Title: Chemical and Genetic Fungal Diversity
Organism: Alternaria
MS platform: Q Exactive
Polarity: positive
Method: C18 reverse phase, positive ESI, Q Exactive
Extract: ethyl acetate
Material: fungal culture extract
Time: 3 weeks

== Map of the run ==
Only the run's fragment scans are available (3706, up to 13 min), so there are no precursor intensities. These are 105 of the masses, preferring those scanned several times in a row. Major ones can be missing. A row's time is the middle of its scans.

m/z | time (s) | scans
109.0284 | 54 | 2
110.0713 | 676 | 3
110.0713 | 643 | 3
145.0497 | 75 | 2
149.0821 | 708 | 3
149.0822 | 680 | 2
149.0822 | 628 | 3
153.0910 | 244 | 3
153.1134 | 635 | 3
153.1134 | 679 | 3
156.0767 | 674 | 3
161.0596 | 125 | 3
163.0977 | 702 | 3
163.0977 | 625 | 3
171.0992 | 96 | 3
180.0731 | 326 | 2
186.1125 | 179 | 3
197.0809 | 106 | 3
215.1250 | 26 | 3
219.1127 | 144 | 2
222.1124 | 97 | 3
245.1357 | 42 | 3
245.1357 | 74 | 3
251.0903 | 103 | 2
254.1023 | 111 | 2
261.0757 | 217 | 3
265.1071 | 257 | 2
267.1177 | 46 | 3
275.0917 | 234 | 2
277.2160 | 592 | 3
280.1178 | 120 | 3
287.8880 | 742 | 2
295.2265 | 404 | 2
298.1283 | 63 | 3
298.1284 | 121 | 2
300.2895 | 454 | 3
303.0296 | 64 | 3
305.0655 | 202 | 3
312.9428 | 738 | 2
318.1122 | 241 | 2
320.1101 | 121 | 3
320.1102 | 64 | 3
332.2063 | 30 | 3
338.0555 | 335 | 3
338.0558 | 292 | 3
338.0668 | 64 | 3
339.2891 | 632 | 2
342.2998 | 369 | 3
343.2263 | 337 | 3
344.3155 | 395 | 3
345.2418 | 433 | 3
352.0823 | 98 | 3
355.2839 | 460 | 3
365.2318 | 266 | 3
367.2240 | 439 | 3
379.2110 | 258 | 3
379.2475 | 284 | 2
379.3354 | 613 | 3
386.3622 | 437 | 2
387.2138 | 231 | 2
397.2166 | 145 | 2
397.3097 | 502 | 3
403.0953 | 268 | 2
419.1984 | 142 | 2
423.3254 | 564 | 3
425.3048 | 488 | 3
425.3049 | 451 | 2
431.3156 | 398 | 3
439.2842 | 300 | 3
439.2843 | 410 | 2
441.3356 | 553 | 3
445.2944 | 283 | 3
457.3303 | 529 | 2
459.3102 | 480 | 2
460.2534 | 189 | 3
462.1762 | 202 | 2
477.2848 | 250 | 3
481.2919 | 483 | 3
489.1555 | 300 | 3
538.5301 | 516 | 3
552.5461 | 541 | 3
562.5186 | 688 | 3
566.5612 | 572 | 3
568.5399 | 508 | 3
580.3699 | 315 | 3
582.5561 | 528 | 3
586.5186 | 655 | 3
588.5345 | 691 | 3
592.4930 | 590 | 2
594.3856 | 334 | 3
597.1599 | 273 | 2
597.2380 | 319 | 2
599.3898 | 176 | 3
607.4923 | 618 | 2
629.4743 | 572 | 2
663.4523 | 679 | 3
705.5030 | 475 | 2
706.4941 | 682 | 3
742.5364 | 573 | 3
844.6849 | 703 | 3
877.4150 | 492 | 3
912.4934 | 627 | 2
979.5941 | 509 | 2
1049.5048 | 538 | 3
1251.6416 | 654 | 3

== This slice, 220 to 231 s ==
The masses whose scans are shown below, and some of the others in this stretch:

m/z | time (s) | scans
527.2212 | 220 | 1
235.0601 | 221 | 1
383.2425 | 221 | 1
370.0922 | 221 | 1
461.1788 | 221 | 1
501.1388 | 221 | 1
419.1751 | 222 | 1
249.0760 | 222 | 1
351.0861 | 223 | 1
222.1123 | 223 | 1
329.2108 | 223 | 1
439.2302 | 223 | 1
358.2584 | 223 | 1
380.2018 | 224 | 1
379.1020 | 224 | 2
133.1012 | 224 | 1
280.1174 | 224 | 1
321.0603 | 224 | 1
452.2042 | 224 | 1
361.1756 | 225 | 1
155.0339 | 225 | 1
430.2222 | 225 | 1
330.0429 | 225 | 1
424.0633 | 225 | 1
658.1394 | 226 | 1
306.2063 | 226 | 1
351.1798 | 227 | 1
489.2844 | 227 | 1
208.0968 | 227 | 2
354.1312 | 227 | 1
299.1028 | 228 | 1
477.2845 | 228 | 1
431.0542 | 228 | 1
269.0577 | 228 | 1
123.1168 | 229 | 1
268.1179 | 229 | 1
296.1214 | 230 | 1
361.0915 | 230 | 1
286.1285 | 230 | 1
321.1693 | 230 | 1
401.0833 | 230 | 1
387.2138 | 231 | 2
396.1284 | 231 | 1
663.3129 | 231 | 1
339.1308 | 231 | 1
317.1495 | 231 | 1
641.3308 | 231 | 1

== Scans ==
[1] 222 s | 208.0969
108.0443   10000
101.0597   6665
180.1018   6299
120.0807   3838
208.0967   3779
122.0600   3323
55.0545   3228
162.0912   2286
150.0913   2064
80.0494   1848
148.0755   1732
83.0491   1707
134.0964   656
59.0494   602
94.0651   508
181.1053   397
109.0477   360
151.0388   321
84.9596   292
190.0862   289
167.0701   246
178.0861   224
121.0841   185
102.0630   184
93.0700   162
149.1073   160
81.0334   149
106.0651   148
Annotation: Composition C11H14NO3+; not identified further. (p = 0.99).
Peaks: 55.0545 C4H7+ (C7H7NO3 lost); 59.0494 C3H7O+ (C8H7NO2 lost); 80.0494 C5H6N+ (C6H8O3 lost); 83.0491 C5H7O+ (C6H7NO2 lost); 94.0651 C6H8N+ (C5H6O3 lost); 101.0597 C5H9O2+ (C6H5NO lost); 108.0443 C6H6NO+ (C5H8O2 lost); 120.0807 C8H10N+ (C3H4O3 lost); 122.0600 C7H8NO+ (C4H6O2 lost); 134.0964 C9H12N+ (C2H2O3 lost); 148.0755 C9H10NO+ (C2H4O2 lost); 150.0913 C9H12NO+ (C2H2O2 lost); 162.0912 C10H12NO+ (CH2O2 lost); 180.1018 C10H14NO2+ (CO lost); 208.0967 precursor

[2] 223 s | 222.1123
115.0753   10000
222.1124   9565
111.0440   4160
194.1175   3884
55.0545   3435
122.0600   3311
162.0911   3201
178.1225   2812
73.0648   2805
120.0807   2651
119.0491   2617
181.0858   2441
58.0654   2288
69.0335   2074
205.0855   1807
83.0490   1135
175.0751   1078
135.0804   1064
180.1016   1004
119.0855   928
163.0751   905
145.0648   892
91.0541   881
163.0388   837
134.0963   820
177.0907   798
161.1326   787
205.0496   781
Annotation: Composition C12H16NO3+; not identified further. (p = 0.97).
Peaks: 55.0545 C4H7+ (C8H9NO3 lost); 58.0654 C3H8N+ (C9H8O3 lost); 69.0335 C4H5O+ (C8H11NO2 lost); 73.0648 C4H9O+ (C8H7NO2 lost); 83.0490 C5H7O+ (C7H9NO2 lost); 91.0541 C7H7+ (C5H9NO3 lost); 111.0440 C6H7O2+ (C6H9NO lost); 115.0753 C6H11O2+ (C6H5NO lost); 119.0491 C8H7O+ (C4H9NO2 lost); 119.0855 C9H11+ (C3H5NO3 lost); 120.0807 C8H10N+ (C4H6O3 lost); 122.0600 C7H8NO+ (C5H8O2 lost); 134.0963 C9H12N+ (C3H4O3 lost); 135.0804 C9H11O+ (C3H5NO2 lost); 145.0648 C10H9O+ (C2H7NO2 lost); 162.0911 C10H12NO+ (C2H4O2 lost); 163.0388 C9H7O3+ (C3H9N lost); 163.0751 C10H11O2+ (C2H5NO lost); 175.0751 C11H11O2+ (CH5NO lost); 177.0907 C11H13O2+ (CH3NO lost); 178.1225 C11H16NO+ (CO2 lost); 180.1016 C10H14NO2+ (C2H2O lost); 181.0858 C10H13O3+ (C2H3N lost); 194.1175 C11H16NO2+ (CO lost); 205.0855 C12H13O3+ (NH3 lost); 222.1124 precursor

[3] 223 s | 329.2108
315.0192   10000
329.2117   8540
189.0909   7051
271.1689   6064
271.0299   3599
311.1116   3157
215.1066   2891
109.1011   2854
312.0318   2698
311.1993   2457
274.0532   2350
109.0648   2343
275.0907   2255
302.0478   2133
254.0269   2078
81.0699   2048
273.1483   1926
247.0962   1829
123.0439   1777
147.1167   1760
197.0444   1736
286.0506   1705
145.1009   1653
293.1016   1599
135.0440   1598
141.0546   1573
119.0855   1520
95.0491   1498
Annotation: Composition C21H29O3+; not identified further. (p = 0.98).
Peaks: 81.0699 C6H9+; 95.0491 C6H7O+; 109.0648 C7H9O+; 109.1011 C8H13+; 119.0855 C9H11+; 123.0439 C7H7O2+; 135.0440 C8H7O2+ (C13H22O lost); 141.0546 C7H9O3+ (C14H20 lost); 145.1009 C11H13+ (C10H16O3 lost); 147.1167 C11H15+ (C10H14O3 lost); 189.0909 C12H13O2+ (C9H16O lost); 215.1066 C14H15O2+ (C7H14O lost); 271.1689 C18H23O2+ (C3H6O lost); 273.1483 C17H21O3+ (C4H8 lost); 311.1993 C21H27O2+ (H2O lost); 329.2117 precursor

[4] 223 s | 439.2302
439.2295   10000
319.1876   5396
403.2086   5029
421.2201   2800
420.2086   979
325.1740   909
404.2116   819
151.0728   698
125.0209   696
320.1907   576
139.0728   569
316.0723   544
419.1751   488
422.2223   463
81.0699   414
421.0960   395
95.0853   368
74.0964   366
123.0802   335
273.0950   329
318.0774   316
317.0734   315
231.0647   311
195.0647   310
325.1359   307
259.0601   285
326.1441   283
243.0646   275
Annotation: C21H36NaO8+; most likely C21H36O8 as [M+Na]+. No structure assigned. (p = 0.89).
Structure candidates for C21H36O8 [M+Na]+, most likely first: CC1CC2(CO2)C(O)C(C)C(O)C(C)C(=O)OC(C(C)O)C(C)C(O)C(C)C1=O, p=0.12; CCC1OC(=O)C(C)C(O)C(C)C(=O)C(C)(O)CC(C)C(=O)C(C)C(O)C1(C)O (in silico), p=0.04; none of these, p=0.84
Peaks: 81.0699 C6H9+; 95.0853 C7H11+; 123.0802 C8H11O+; 125.0209 C4H6NaO3+; 139.0728 C6H12NaO2+; 151.0728 C7H12NaO2+; 195.0647 C10H11O4+; 231.0647 C13H11O4+; 273.0950 C10H18NaO7+ (C11H18O lost); 319.1876 C17H28NaO4+ (C4H8O4 lost); 421.2201 C21H34NaO7+ (H2O lost); 439.2295 precursor

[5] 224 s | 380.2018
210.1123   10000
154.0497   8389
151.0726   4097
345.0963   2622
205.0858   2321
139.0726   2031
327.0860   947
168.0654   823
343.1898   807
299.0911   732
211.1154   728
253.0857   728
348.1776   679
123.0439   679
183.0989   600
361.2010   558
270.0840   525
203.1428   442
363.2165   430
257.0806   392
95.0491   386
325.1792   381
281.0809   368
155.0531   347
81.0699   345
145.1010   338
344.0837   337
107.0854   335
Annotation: Small ions: 168.0654 C8H10NO3+, 154.0497 C7H8NO3+, 123.0439 C7H7O2+.

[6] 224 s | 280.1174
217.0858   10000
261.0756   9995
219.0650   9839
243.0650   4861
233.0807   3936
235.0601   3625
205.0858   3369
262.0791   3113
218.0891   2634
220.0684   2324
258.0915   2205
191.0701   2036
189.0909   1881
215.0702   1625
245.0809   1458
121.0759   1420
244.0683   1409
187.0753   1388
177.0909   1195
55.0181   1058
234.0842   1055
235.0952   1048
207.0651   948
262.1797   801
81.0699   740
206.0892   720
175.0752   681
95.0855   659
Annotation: C14H18NO5+; most likely C14H14O5 as [M+NH4]+. No structure assigned. (p = 0.95).
Peaks: 55.0181 C3H3O+; 81.0699 C6H9+ (C8H9NO5 lost); 95.0855 C7H11+ (C7H7NO5 lost); 175.0752 C11H11O2+ (C3H7NO3 lost); 177.0909 C11H13O2+ (C3H5NO3 lost); 187.0753 C12H11O2+ (C2H7NO3 lost); 189.0909 C12H13O2+ (C2H5NO3 lost); 191.0701 C11H11O3+ (C3H7NO2 lost); 205.0858 C12H13O3+ (C2H5NO2 lost); 207.0651 C11H11O4+ (C3H7NO lost); 215.0702 C13H11O3+; 217.0858 C13H13O3+ (CH5NO2 lost); 219.0650 C12H11O4+ (C2H7NO lost); 233.0807 C13H13O4+ (CH5NO lost); 235.0601 C12H11O5+ (C2H7N lost); 245.0809 C14H13O4+ (H2O + NH3 lost)

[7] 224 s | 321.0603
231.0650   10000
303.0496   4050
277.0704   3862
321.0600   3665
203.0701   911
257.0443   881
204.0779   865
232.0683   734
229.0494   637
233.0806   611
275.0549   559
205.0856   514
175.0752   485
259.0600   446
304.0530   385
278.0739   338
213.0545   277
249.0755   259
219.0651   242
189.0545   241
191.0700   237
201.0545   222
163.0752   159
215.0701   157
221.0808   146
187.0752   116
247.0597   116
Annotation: Tentative: alternarian acid (C15H12O8, [M+H]+), COc1cc(O)c(C(=O)O)c(-c2c(C)cc(C(=O)O)oc2=O)c1, or a close isomer.
Peaks: 231.0650 C13H11O4+ (C2H2O4 lost); 257.0443 C14H9O5+ (CH2O2 + H2O lost); 259.0600 C14H11O5+ (CH2O3 lost); 275.0549 C14H11O6+ (CH2O2 lost); 277.0704 C14H13O6+ (CO2 lost); 303.0496 C15H11O7+ (H2O lost); 321.0600 precursor

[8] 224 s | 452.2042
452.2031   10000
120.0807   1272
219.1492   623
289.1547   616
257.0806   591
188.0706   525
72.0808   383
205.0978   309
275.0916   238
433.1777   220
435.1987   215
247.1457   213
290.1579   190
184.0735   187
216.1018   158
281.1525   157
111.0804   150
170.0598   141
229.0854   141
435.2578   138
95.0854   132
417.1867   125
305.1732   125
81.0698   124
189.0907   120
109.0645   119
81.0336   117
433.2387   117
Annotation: Ion formula probably C24H31NNaO6+. (p = 0.71).
Peaks: 72.0808 C4H10N+; 81.0336 C5H5O+; 81.0698 C6H9+; 95.0854 C7H11+; 109.0645 C7H9O+; 111.0804 C7H11O+; 120.0807 C8H10N+; 170.0598 C11H8NO+; 188.0706 C11H10NO2+; 189.0907 C12H13O2+; 216.1018 C13H14NO2+; 229.0854 C14H13O3+; 257.0806 C15H13O4+ (C9H18NNaO2 lost); 275.0916 C15H15O5+ (C9H16NNaO lost); 281.1525 C19H21O2+ (C5H10NNaO4 lost); 305.1732 C16H26NaO4+ (C8H5NO2 lost); 452.2031 precursor

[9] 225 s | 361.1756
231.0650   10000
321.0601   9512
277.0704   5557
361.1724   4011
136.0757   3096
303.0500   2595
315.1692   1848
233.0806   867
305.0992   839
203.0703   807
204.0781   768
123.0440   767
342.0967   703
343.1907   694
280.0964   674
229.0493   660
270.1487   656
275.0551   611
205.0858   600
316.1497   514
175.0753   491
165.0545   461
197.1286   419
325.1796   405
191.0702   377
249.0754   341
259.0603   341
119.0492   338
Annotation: Ion formula probably C19H25N2O5+. A better scan would help confirm this.

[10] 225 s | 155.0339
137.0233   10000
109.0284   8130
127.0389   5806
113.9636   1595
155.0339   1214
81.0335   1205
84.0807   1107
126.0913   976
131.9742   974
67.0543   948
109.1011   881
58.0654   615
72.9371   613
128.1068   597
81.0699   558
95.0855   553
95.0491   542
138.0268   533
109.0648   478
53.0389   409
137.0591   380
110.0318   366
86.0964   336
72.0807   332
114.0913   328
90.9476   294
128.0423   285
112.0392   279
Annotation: Mass differences fit H2O to 137.0233, CO to 127.0389, CH2O2 to 109.0284, C2H2O3 to 81.0335. Small ions: 127.0389 C6H7O3+, 109.0284 C6H5O2+, 95.0491 C6H7O+, 81.0335 C5H5O+, 67.0543 C5H7+.

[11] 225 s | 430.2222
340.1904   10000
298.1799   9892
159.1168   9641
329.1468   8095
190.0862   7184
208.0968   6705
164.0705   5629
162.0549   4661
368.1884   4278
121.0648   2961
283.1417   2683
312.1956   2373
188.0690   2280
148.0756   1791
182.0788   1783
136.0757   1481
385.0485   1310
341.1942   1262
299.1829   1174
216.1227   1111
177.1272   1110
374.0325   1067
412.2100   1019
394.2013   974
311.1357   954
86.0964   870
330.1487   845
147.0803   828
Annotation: C24H32NO6+; most likely C24H31NO6 as [M+H]+. No structure assigned. (p = 0.78).
Peaks: 86.0964 C5H12N+; 121.0648 C8H9O+; 136.0757 C8H10NO+; 147.0803 C10H11O+; 148.0756 C9H10NO+; 159.1168 C12H15+; 162.0549 C9H8NO2+; 164.0705 C9H10NO2+; 177.1272 C12H17O+; 190.0862 C11H12NO2+; 208.0968 C11H14NO3+; 216.1227 C10H18NO4+; 283.1417 C14H21NO5+•; 298.1799 C19H24NO2+ (C5H8O4 lost); 312.1956 C20H26NO2+ (C4H6O4 lost); 340.1904 C21H26NO3+ (C3H6O3 lost); 394.2013 C24H28NO4+ (2 H2O lost)

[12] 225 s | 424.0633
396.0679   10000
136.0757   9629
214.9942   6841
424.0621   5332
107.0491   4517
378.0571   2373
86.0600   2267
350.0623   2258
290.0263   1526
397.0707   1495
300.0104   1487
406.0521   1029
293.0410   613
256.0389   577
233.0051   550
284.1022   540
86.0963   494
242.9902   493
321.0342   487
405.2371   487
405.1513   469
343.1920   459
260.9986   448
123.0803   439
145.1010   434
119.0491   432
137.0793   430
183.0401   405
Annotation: C17H18N3O6S2+; most likely C17H17N3O6S2 as [M+H]+. No structure assigned. (p = 0.89).
Peaks: 86.0600 C4H8NO+; 86.0963 C5H12N+; 107.0491 C7H7O+; 119.0491 C8H7O+; 123.0803 C8H11O+; 136.0757 C8H10NO+; 145.1010 C11H13+; 183.0401 C7H7N2O4+; 256.0389 C9H10N3O4S+ (C8H8O2S lost); 284.1022 C15H14N3O3+ (C2H4O3S2 lost); 290.0263 C9H12N3O4S2+ (C8H6O2 lost); 293.0410 C13H13N2O2S2+ (C4H5NO4 lost); 300.0104 C10H10N3O4S2+ (C7H8O2 lost); 350.0623 C15H16N3O3S2+ (C2H2O3 lost); 378.0571 C16H16N3O4S2+ (CH2O2 lost); 396.0679 C16H18N3O5S2+ (CO lost); 406.0521 C17H16N3O5S2+ (H2O lost); 424.0621 precursor

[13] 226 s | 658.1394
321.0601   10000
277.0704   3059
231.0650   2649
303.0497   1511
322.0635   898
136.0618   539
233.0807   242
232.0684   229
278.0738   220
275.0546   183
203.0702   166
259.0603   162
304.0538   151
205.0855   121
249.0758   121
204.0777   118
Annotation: Comes out with scan 7, and the two masses fit one molecule, C15H12O8, as [M+H]+ there and [2M+NH4]+ here. The ion is then C30H28NO16+.
Peaks: 231.0650 C13H11O4+; 277.0704 C14H13O6+; 303.0497 C15H11O7+; 321.0601 C15H13O8+

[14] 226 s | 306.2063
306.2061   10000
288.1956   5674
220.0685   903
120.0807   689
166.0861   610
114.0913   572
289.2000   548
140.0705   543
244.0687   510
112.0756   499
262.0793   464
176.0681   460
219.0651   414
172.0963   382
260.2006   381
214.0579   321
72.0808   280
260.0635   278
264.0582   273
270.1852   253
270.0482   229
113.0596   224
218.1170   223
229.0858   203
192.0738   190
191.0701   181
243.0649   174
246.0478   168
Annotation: C18H28NO3+; most likely C18H27NO3 as [M+H]+. No structure assigned. (p = 0.72).
Peaks: 72.0808 C4H10N+; 112.0756 C6H10NO+ (C12H18O2 lost); 114.0913 C6H12NO+ (C12H16O2 lost); 120.0807 C8H10N+ (C10H18O3 lost); 140.0705 C7H10NO2+ (C11H18O lost); 166.0861 C9H12NO2+ (C9H16O lost); 172.0963 C8H14NO3+ (C10H14 lost); 260.2006 C17H26NO+ (CH2O2 lost); 270.1852 C18H24NO+ (2 H2O lost); 288.1956 C18H26NO2+ (H2O lost); 306.2061 precursor

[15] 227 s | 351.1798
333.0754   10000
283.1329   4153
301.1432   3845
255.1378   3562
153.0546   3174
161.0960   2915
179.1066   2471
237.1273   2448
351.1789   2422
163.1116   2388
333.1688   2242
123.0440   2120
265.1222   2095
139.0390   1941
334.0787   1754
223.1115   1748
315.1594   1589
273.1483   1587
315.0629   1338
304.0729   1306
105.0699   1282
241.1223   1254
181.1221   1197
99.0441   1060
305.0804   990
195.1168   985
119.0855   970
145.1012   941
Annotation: C19H27O6+; most likely C19H26O6 as [M+H]+. No structure assigned. (p = 0.84).
Structure candidates for C19H26O6 [M+H]+, most likely first: COC(=O)C(C)=CCCC(C)=CCC1(CC(=O)O)CC(=O)CCC1=O, p=0.07; C=C(CCC(=O)O)C1CCC2(C)OC3=C(CC12)C(=O)C(OC)CC3O (in silico), p=0.03; none of these, p=0.90
Peaks: 99.0441 C5H7O2+; 105.0699 C8H9+; 119.0855 C9H11+; 123.0440 C7H7O2+; 139.0390 C7H7O3+; 145.1012 C11H13+; 153.0546 C8H9O3+ (C11H18O3 lost); 161.0960 C11H13O+ (C8H14O5 lost); 163.1116 C11H15O+ (C8H12O5 lost); 179.1066 C11H15O2+ (C8H12O4 lost); 181.1221 C11H17O2+ (C8H10O4 lost); 223.1115 C16H15O+; 237.1273 C17H17O+; 241.1223 C16H17O2+; 255.1378 C17H19O2+; 265.1222 C18H17O2+; 273.1483 C17H21O3+ (C2H6O3 lost); 283.1329 C18H19O3+; 301.1432 C18H21O4+; 315.1594 C19H23O4+ (2 H2O lost); 333.1688 C19H25O5+ (H2O lost); 351.1789 precursor

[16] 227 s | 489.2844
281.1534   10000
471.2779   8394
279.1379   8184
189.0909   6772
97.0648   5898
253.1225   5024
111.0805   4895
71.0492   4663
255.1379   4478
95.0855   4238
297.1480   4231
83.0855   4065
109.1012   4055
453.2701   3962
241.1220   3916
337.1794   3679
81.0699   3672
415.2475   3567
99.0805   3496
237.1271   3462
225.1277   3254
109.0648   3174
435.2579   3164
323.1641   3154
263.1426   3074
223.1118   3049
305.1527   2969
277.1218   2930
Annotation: Ion formula probably C28H41O7+. (p = 0.83).
Structure candidates for C28H40O7 [M+H]+, most likely first: CC(C1CC2(C)OC2(C)C(O)O1)C1(O)CCC2C3C4OC4C4(O)CC=CC(=O)C4(C)C3CCC21C, p=0.10; 14alpha-Hydroxyixocarpanolide, CC1CC(C(C)(O)C2CCC3(O)C4C5OC5C5(O)CC=CC(=O)C5(C)C4CCC23C)OC(=O)C1C, p=0.09; none of these, p=0.81
Peaks: 71.0492 C4H7O+; 81.0699 C6H9+; 83.0855 C6H11+; 95.0855 C7H11+; 97.0648 C6H9O+; 99.0805 C6H11O+; 109.0648 C7H9O+; 109.1012 C8H13+; 111.0805 C7H11O+; 189.0909 C12H13O2+; 223.1118 C16H15O+; 225.1277 C16H17O+; 237.1271 C17H17O+; 241.1220 C16H17O2+; 253.1225 C17H17O2+; 255.1379 C17H19O2+; 263.1426 C19H19O+; 281.1534 C19H21O2+; 297.1480 C19H21O3+ (C9H20O4 lost); 415.2475 C25H35O5+ (C3H6O2 lost)

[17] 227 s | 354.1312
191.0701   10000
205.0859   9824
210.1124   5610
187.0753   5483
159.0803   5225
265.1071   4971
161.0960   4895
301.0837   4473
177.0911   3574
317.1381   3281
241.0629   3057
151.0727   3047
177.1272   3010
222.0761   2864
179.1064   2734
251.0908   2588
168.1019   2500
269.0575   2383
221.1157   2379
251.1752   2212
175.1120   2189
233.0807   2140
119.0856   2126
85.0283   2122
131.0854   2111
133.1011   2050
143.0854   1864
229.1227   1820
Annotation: Probably not a sample metabolite as such: calcium adduct ion, CaC11H26N2O8+. (p = 0.66)

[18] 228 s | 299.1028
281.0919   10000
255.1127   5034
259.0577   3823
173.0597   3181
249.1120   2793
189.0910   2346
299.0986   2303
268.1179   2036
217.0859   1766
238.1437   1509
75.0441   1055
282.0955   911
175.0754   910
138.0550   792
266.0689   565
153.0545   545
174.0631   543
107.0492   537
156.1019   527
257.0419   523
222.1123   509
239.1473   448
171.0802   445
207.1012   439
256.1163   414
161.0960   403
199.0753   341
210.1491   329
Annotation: Ion formula probably C16H15N2O4+. (p = 0.68).
Structure candidates for C16H14N2O4 [M+H]+, most likely first: amlexanox, CC(C)c1ccc2oc3nc(N)c(C(=O)O)cc3c(=O)c2c1, p=0.26; none of these, p=0.74
Peaks: 75.0441 C3H7O2+; 107.0492 C7H7O+ (C9H8N2O3 lost); 138.0550 C7H8NO2+ (C9H7NO2 lost); 153.0545 C8H9O3+ (C8H6N2O lost); 171.0802 C12H11O+ (C4H4N2O3 lost); 173.0597 C11H9O2+ (C5H6N2O2 lost); 175.0754 C11H11O2+ (C5H4N2O2 lost); 189.0910 C12H13O2+ (C4H2N2O2 lost); 217.0859 C13H13O3+ (C3H2N2O lost); 255.1127 C15H15N2O2+ (CO2 lost); 281.0919 C16H13N2O3+ (H2O lost)

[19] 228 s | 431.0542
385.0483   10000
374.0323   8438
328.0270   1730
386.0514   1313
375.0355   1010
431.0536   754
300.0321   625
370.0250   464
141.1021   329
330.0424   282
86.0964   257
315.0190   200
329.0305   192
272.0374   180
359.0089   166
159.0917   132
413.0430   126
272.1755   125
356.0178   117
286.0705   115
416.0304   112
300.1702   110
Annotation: C19H15N2O8S+; most likely C19H14N2O8S as [M+H]+. No structure assigned. (p = 0.77). Class: Carboxylic acids and derivatives.
Peaks: 300.0321 C15H10NO4S+ (C4H5NO4 lost); 328.0270 C16H10NO5S+ (C3H5NO3 lost); 374.0323 C17H12NO7S+ (C2H3NO lost); 385.0483 C18H13N2O6S+ (CH2O2 lost); 431.0536 precursor

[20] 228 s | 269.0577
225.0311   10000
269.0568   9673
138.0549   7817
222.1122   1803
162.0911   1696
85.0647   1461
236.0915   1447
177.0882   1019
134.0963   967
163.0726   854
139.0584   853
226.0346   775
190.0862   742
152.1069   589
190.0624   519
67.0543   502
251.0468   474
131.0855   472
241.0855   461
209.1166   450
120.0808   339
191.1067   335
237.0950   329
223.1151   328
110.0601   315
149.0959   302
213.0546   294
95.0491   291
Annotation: Reads as metal adduct ion. (p = 0.56)

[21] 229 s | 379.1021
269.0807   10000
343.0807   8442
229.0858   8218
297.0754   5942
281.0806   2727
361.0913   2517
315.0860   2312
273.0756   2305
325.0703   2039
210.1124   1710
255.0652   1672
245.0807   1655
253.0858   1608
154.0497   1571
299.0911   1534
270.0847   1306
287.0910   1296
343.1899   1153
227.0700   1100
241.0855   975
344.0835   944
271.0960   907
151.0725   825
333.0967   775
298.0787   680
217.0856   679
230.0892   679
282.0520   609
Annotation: Composition C18H19O9+; not identified further. (p = 1.00).
Peaks: 217.0856 C13H13O3+ (C5H6O6 lost); 227.0700 C14H11O3+ (C4H8O6 lost); 229.0858 C14H13O3+ (C4H6O6 lost); 241.0855 C15H13O3+ (C3H6O6 lost); 245.0807 C14H13O4+ (C4H6O5 lost); 253.0858 C16H13O3+ (C2H6O6 lost); 255.0652 C15H11O4+ (C3H8O5 lost); 269.0807 C16H13O4+ (C2H6O5 lost); 271.0960 C16H15O4+ (C2H4O5 lost); 273.0756 C15H13O5+ (C3H6O4 lost); 281.0806 C17H13O4+; 287.0910 C16H15O5+ (C2H4O4 lost); 297.0754 C17H13O5+; 299.0911 C17H15O5+ (CH4O4 lost); 315.0860 C17H15O6+ (CH2O2 + H2O lost); 325.0703 C18H13O6+ (3 H2O lost); 333.0967 C17H17O7+ (CH2O2 lost); 343.0807 C18H15O7+ (2 H2O lost); 361.0913 C18H17O8+ (H2O lost)

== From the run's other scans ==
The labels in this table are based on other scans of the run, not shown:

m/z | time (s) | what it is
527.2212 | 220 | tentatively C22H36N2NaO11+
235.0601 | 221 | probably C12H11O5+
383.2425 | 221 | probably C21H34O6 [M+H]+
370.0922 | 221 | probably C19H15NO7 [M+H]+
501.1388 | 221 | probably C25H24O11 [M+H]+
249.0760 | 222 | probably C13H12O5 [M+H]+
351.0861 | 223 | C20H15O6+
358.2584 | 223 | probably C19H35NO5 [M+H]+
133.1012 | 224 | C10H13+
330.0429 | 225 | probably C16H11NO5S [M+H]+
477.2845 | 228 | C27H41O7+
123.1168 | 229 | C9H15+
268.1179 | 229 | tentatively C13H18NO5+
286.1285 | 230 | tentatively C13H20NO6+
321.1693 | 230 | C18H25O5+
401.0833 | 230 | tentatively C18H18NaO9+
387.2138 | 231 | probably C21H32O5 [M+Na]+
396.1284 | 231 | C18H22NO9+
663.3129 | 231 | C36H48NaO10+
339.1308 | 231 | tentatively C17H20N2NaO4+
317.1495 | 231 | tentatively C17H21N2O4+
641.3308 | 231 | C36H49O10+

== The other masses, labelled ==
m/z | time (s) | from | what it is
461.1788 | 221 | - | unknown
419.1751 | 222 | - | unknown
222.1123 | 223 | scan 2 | C12H16NO3+
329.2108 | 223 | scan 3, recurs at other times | C21H29O3+ (perhaps background, or a peak's tail)
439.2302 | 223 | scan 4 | probably C21H36O8 [M+Na]+
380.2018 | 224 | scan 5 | unknown
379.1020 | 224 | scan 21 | C18H19O9+
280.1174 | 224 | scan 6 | probably C14H14O5 [M+NH4]+
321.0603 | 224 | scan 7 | tentatively alternarian acid or an isomer, C15H12O8 [M+H]+
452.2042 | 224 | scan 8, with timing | probably [M+Na]+ of the molecule that gives 430.2222 (C24H31NO6)
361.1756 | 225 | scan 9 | tentatively C19H25N2O5+
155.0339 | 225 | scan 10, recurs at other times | unknown (perhaps background, or a peak's tail)
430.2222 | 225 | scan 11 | probably C24H31NO6 [M+H]+
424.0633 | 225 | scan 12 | probably C17H17N3O6S2 [M+H]+
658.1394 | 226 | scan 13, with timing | probably [2M+NH4]+ of the molecule that gives 321.0603 (tentatively alternarian acid or an isomer)
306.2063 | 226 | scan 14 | probably C18H27NO3 [M+H]+
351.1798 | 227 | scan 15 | probably C19H26O6 [M+H]+
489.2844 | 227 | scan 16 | tentatively C28H41O7+
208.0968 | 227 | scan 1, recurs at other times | C11H14NO3+ (perhaps background, or a peak's tail)
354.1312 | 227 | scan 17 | probably a calcium adduct ion
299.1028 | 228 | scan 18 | tentatively C16H15N2O4+
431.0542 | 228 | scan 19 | probably C19H14N2O8S [M+H]+
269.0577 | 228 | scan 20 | probably a metal adduct ion
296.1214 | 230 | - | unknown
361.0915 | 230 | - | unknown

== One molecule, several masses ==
- At 224 s, 2 masses probably come from one molecule, tentatively alternarian acid or an isomer (C15H12O8): 321.0603 [M+H]+ and 658.1394 [2M+NH4]+.
- At 225 s, 2 masses probably come from one molecule, C24H31NO6: 430.2222 [M+H]+ and 452.2042 [M+Na]+.